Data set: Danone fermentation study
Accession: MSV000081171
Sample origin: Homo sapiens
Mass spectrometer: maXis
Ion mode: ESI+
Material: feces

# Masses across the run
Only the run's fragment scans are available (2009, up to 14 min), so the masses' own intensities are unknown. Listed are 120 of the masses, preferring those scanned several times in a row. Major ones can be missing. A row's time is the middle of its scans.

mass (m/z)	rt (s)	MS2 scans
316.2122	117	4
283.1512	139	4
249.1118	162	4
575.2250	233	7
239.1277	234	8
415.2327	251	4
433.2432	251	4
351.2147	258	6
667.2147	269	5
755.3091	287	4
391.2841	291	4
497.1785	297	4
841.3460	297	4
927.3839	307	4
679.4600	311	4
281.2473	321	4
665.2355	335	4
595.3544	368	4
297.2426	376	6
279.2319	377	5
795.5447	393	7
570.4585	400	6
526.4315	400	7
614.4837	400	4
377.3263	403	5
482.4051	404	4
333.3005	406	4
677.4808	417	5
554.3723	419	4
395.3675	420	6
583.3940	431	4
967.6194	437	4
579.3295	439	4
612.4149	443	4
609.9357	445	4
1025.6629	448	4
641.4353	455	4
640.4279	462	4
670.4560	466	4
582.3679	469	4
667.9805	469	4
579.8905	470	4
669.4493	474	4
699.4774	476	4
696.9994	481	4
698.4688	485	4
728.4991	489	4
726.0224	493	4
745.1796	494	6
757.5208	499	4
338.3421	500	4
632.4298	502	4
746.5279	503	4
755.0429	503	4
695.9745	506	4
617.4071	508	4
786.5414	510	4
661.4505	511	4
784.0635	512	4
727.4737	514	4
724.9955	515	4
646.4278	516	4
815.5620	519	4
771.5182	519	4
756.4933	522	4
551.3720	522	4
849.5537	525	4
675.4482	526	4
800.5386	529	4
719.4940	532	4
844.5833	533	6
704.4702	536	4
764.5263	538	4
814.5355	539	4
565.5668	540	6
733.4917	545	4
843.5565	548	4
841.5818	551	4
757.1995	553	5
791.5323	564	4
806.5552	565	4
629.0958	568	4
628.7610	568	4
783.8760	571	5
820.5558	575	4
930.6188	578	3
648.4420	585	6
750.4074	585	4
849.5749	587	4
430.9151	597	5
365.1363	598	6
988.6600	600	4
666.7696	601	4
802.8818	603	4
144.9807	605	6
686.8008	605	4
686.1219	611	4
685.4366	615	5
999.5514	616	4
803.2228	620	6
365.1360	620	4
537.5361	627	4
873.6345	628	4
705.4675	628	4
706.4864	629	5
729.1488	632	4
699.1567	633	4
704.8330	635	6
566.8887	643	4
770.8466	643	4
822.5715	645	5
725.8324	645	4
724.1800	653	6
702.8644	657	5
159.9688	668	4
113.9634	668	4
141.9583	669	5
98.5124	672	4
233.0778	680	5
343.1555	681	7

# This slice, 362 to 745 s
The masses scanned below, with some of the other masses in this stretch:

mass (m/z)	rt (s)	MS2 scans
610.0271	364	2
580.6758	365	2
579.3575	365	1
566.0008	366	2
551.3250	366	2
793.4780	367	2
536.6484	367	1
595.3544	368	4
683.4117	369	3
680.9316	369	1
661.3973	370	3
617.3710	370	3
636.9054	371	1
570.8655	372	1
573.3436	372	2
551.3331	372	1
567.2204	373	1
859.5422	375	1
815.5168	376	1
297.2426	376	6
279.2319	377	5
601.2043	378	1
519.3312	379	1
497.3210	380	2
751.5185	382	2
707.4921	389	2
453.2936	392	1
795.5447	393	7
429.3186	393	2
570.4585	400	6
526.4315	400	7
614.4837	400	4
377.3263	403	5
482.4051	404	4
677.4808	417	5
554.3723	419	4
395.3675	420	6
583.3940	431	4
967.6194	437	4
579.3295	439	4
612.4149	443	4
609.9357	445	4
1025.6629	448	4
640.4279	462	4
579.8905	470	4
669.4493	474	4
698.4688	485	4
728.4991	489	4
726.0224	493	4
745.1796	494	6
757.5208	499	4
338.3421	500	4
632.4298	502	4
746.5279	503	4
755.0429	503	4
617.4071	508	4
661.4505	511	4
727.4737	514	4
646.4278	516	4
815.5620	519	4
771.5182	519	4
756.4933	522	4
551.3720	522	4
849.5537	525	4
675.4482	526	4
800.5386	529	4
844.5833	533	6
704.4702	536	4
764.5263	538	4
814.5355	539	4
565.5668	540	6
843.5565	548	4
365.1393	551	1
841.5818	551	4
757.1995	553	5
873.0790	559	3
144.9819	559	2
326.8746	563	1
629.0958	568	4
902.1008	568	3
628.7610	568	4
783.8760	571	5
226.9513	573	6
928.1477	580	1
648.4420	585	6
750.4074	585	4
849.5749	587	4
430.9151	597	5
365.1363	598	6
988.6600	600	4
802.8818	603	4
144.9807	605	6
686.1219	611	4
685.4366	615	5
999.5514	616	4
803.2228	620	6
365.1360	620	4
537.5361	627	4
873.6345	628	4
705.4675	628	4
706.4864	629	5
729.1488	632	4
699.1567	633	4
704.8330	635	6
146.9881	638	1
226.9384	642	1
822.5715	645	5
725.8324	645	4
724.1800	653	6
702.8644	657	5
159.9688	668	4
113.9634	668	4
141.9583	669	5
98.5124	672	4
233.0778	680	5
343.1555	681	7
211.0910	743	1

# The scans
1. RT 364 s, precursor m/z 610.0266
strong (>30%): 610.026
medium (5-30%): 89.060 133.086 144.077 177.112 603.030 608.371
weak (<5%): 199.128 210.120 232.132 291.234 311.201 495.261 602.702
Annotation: Low-mass fragments fit 133.086 C6H13O3+, 89.060 C4H9O2+.

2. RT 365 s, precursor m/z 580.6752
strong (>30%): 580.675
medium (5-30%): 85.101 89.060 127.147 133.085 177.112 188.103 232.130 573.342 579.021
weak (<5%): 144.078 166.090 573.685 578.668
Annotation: Low-mass fragments fit 127.147 C9H19+, 89.060 C4H9O2+, 85.101 C6H13+.

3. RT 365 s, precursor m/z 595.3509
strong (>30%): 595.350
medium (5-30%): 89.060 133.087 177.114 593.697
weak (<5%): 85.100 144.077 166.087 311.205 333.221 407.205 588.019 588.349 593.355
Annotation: Low-mass fragments fit 89.060 C4H9O2+, 85.100 C6H13+.

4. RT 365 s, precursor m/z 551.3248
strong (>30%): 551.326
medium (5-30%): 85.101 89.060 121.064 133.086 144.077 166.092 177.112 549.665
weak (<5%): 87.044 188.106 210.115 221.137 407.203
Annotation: Low-mass fragments fit 133.086 C6H13O3+, 89.060 C4H9O2+, 87.044 C4H7O2+, 85.101 C6H13+.

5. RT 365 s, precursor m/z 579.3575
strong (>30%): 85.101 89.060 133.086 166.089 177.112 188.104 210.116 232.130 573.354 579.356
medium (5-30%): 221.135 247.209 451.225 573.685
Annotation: Low-mass fragments fit 133.086 C6H13O3+, 89.060 C4H9O2+, 85.101 C6H13+.

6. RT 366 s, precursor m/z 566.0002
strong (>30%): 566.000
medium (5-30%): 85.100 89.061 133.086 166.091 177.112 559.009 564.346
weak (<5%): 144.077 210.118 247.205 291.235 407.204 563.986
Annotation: Low-mass fragments fit 133.086 C6H13O3+, 89.061 C4H9O2+, 85.100 C6H13+.

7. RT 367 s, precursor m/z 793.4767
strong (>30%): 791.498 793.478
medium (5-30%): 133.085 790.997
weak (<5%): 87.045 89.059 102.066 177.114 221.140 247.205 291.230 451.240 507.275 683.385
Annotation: Low-mass fragments fit 89.059 C4H9O2+, 87.045 C4H7O2+.

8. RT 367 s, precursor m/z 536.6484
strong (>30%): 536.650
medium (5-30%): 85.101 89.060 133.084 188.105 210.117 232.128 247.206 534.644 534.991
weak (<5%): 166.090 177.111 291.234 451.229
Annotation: Low-mass fragments fit 89.060 C4H9O2+, 85.101 C6H13+.

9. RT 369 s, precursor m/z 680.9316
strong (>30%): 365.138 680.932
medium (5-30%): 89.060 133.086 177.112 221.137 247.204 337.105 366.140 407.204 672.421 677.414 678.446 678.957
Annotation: Low-mass fragments fit 133.086 C6H13O3+, 89.060 C4H9O2+.

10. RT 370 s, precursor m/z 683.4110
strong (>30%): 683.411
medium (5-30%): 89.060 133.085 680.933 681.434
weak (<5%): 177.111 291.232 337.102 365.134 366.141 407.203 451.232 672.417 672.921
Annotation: Low-mass fragments fit 89.060 C4H9O2+.

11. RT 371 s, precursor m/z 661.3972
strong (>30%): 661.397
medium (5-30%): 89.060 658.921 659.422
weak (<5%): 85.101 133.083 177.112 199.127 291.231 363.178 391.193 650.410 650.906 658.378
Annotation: Best ion formula, uncertain: C30H61O15+.

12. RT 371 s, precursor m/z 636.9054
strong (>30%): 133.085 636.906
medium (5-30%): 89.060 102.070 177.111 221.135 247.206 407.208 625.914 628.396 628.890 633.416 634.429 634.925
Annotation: Low-mass fragments fit 89.060 C4H9O2+.

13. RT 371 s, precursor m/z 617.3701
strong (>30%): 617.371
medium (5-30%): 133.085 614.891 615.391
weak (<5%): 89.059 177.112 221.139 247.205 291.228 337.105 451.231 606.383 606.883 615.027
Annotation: Low-mass fragments fit 89.059 C4H9O2+.

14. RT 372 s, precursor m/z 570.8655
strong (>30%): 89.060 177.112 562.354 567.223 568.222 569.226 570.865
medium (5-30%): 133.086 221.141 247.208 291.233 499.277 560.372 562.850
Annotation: Low-mass fragments fit 89.060 C4H9O2+.

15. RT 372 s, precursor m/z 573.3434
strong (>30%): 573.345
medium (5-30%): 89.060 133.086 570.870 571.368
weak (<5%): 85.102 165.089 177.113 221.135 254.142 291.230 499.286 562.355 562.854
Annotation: Low-mass fragments fit 133.086 C6H13O3+, 89.060 C4H9O2+, 85.102 C6H13+.

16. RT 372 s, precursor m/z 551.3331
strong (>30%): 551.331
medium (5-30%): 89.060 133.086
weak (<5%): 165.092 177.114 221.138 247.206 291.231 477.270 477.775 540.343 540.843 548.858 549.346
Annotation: Low-mass fragments fit 165.092 C10H13O2+, 133.086 C6H13O3+, 89.060 C4H9O2+.

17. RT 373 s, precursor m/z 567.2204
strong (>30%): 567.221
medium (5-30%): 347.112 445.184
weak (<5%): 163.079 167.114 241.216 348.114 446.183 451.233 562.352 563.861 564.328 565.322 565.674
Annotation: Best ion formula, uncertain: C29H36NaO10+. This scan alone may not settle the call. Confidence 0.90.
Peak formulas, by exact mass:
241.216 C15H29O2+
347.112 C18H19O7+
567.221 precursor

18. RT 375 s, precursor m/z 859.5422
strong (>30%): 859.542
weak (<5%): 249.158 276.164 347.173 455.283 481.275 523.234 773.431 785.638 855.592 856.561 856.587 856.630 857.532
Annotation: Best ion formula, uncertain: C43H80NaO15+. This scan alone may not settle the call.

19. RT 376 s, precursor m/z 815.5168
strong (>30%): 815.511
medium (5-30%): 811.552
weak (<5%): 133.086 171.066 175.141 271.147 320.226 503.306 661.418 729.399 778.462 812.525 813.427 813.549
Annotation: Best ion formula, uncertain: C41H76NaO14+. This ion alone may not settle the call.

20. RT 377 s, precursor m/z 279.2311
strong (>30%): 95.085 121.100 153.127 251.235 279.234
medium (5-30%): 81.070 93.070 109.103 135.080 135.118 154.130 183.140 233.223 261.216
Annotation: Precursor loses CO to 251.235. Low-mass fragments fit 153.127 C10H17O+, 95.085 C7H11+, 93.070 C7H9+, 81.070 C6H9+.

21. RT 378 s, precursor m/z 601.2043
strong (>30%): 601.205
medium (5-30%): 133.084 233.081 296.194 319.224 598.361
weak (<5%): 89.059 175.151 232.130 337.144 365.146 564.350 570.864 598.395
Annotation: Best ion formula, uncertain: C32H34NaO10+. This scan alone may not settle the call.

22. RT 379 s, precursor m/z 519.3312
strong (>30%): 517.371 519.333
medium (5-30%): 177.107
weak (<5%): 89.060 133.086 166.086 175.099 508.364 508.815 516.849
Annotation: Best ion formula, uncertain: C30H47O7+. The call may need more than this one scan.

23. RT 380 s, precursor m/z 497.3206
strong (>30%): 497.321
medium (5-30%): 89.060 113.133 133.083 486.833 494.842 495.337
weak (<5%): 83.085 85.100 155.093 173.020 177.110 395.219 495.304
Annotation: Low-mass fragments fit 113.133 C8H17+, 89.060 C4H9O2+, 83.085 C6H11+.

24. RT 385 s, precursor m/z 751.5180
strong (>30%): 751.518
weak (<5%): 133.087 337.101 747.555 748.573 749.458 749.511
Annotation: Best ion formula, uncertain: C37H76NaO13+. This ion alone may not settle the call.

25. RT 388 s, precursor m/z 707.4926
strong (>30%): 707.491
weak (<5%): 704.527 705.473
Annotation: Best ion formula, uncertain: C35H72NaO12+. This ion alone may not settle the call.

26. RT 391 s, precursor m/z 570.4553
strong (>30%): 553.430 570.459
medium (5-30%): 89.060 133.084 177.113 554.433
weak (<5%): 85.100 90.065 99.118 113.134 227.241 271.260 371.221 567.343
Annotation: Precursor loses NH3 to 553.430. Low-mass fragments fit 89.060 C4H9O2+, 85.100 C6H13+.

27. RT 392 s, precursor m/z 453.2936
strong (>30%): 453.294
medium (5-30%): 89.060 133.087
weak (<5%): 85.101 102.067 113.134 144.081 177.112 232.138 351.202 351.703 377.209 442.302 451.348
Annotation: Low-mass fragments fit 144.081 C10H10N+, 89.060 C4H9O2+, 85.101 C6H13+.

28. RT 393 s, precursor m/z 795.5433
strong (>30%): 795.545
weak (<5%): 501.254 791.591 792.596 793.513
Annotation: Best ion formula, uncertain: C39H80NaO14+. This ion alone may not settle the call.

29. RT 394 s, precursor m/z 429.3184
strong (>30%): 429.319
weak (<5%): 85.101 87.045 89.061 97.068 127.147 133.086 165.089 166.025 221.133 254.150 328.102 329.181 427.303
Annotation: Best ion formula, uncertain: C22H46NaO6+. This scan alone may not settle the call.

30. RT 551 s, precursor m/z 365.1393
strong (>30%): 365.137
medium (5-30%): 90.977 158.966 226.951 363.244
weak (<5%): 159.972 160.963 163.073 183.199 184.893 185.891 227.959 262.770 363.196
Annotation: Best ion formula, uncertain: C22H21O5+. May be an in-source fragment.

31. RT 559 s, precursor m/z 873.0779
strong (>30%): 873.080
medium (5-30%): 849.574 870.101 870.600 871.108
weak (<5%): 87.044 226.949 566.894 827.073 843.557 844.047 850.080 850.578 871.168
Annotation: Precursor loses CH2O2 to 827.073. Low-mass fragments fit 87.044 C4H7O2+.

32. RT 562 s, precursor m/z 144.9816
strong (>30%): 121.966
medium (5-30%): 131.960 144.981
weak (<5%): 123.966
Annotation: Likely inorganic or metal-containing ion. Confidence 0.80.

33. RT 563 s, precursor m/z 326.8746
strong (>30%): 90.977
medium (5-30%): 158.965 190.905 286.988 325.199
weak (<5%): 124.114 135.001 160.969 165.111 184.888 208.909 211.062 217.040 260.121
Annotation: Probably not a sample metabolite as such: salt cluster ion, C2H6O6Cl2Na4K+. Confidence 0.97.

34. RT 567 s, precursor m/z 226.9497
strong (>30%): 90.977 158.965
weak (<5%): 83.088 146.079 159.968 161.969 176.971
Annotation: Likely salt cluster ion. This scan alone may not settle the call. Confidence 0.93.

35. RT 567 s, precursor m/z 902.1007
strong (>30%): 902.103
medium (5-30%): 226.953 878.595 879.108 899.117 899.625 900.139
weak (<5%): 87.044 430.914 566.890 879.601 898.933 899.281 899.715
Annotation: Low-mass fragments fit 87.044 C4H7O2+.

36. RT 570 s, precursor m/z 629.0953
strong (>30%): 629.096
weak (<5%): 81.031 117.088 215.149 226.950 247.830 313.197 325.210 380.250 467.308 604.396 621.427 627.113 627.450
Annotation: Likely inorganic or metal-containing ion. This scan alone may not settle the call. Confidence 0.67.

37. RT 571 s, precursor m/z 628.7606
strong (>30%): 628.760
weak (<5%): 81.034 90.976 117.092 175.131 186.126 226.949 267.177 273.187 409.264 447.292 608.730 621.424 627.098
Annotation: Likely inorganic or metal-containing ion. This scan alone may not settle the call. Confidence 0.78.

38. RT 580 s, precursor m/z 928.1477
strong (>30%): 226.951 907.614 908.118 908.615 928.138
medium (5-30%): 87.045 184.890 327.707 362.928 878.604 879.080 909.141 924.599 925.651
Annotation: Low-mass fragments fit 87.045 C4H7O2+.

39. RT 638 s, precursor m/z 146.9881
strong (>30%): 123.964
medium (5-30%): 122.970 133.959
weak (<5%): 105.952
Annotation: Likely inorganic or metal-containing ion. Confidence 0.80.

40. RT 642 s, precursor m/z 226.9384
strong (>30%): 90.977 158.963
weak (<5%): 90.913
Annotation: Likely inorganic or metal-containing ion. Confidence 0.65.

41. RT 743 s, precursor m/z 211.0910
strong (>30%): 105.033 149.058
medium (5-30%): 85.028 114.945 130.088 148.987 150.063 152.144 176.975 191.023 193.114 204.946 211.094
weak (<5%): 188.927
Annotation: Unassigned.

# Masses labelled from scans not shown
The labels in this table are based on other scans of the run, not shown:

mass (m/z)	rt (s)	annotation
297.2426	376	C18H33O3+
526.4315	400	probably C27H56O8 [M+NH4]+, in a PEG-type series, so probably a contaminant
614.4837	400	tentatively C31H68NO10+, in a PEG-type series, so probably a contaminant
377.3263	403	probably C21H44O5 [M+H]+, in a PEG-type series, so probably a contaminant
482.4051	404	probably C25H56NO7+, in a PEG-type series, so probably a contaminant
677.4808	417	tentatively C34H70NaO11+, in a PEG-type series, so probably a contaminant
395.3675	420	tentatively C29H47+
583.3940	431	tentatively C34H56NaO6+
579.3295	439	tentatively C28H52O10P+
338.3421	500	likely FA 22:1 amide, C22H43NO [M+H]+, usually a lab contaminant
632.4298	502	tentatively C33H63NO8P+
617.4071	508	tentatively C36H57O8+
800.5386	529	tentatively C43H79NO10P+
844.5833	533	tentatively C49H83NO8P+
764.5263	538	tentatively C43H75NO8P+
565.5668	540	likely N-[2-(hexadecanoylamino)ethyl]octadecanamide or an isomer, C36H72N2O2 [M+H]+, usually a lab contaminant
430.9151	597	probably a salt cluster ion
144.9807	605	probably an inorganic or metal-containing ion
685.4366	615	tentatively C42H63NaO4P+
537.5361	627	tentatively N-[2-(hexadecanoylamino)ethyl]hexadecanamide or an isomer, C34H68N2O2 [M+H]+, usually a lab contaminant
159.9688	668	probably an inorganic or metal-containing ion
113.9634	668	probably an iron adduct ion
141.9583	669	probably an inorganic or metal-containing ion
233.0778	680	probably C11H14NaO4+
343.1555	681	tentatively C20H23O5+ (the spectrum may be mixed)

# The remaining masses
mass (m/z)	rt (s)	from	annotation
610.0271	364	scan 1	unknown
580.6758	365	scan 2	unknown
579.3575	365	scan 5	unknown
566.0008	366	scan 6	unknown
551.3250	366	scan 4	unknown
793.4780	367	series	likely a PEG-type polymer or detergent, one of a series with steps of C2H4O
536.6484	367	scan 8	unknown
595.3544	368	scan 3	unknown
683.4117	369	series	likely a PEG-type polymer or detergent, one of a series with steps of C2H4O
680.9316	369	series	likely a PEG-type polymer or detergent, one of a series with steps of C2H4O
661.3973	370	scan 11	tentatively C30H61O15+, in a PEG-type series, so probably a contaminant
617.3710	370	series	likely a PEG-type polymer or detergent, one of a series with steps of C2H4O
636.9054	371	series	likely a PEG-type polymer or detergent, one of a series with steps of C2H4O
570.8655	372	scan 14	unknown
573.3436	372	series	likely a PEG-type polymer or detergent, one of a series with steps of C2H4O
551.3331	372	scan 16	unknown
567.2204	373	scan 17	tentatively C29H36NaO10+
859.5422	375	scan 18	tentatively C43H80NaO15+
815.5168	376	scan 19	tentatively C41H76NaO14+
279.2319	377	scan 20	unknown
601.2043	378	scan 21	tentatively C32H34NaO10+
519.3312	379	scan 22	tentatively C30H47O7+
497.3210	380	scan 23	unknown
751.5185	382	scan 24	tentatively C37H76NaO13+
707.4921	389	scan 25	tentatively C35H72NaO12+
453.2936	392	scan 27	unknown
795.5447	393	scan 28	tentatively C39H80NaO14+
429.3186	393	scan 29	tentatively C22H46NaO6+
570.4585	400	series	likely a PEG-type polymer or detergent, one of a series with steps of C2H4O
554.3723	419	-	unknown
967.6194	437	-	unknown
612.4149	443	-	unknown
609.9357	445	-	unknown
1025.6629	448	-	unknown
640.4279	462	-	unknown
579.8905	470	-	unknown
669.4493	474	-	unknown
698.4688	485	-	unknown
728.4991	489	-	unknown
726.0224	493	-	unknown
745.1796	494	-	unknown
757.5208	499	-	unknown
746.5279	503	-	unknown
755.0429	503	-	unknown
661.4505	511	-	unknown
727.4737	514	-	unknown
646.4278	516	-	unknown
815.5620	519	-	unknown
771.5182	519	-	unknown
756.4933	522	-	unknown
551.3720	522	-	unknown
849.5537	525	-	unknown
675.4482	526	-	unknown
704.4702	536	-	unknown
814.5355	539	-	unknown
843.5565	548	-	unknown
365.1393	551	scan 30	tentatively C22H21O5+
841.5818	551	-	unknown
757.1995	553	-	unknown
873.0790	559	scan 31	unknown
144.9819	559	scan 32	probably an inorganic or metal-containing ion
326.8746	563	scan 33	probably a salt cluster ion
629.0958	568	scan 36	probably an inorganic or metal-containing ion
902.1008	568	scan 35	unknown
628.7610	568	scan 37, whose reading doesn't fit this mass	unknown
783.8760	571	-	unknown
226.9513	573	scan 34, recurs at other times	probably a salt cluster ion (perhaps background, or a peak's tail)
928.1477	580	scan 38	unknown
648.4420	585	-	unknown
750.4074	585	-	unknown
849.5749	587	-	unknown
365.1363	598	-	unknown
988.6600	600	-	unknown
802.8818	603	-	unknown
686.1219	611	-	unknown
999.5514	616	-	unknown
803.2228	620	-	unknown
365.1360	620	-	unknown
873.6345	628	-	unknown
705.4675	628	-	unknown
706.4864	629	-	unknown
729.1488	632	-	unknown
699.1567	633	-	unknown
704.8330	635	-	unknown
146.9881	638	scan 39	probably an inorganic or metal-containing ion
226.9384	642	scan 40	probably an inorganic or metal-containing ion
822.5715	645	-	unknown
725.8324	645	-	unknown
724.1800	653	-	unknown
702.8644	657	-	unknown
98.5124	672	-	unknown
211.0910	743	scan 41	unknown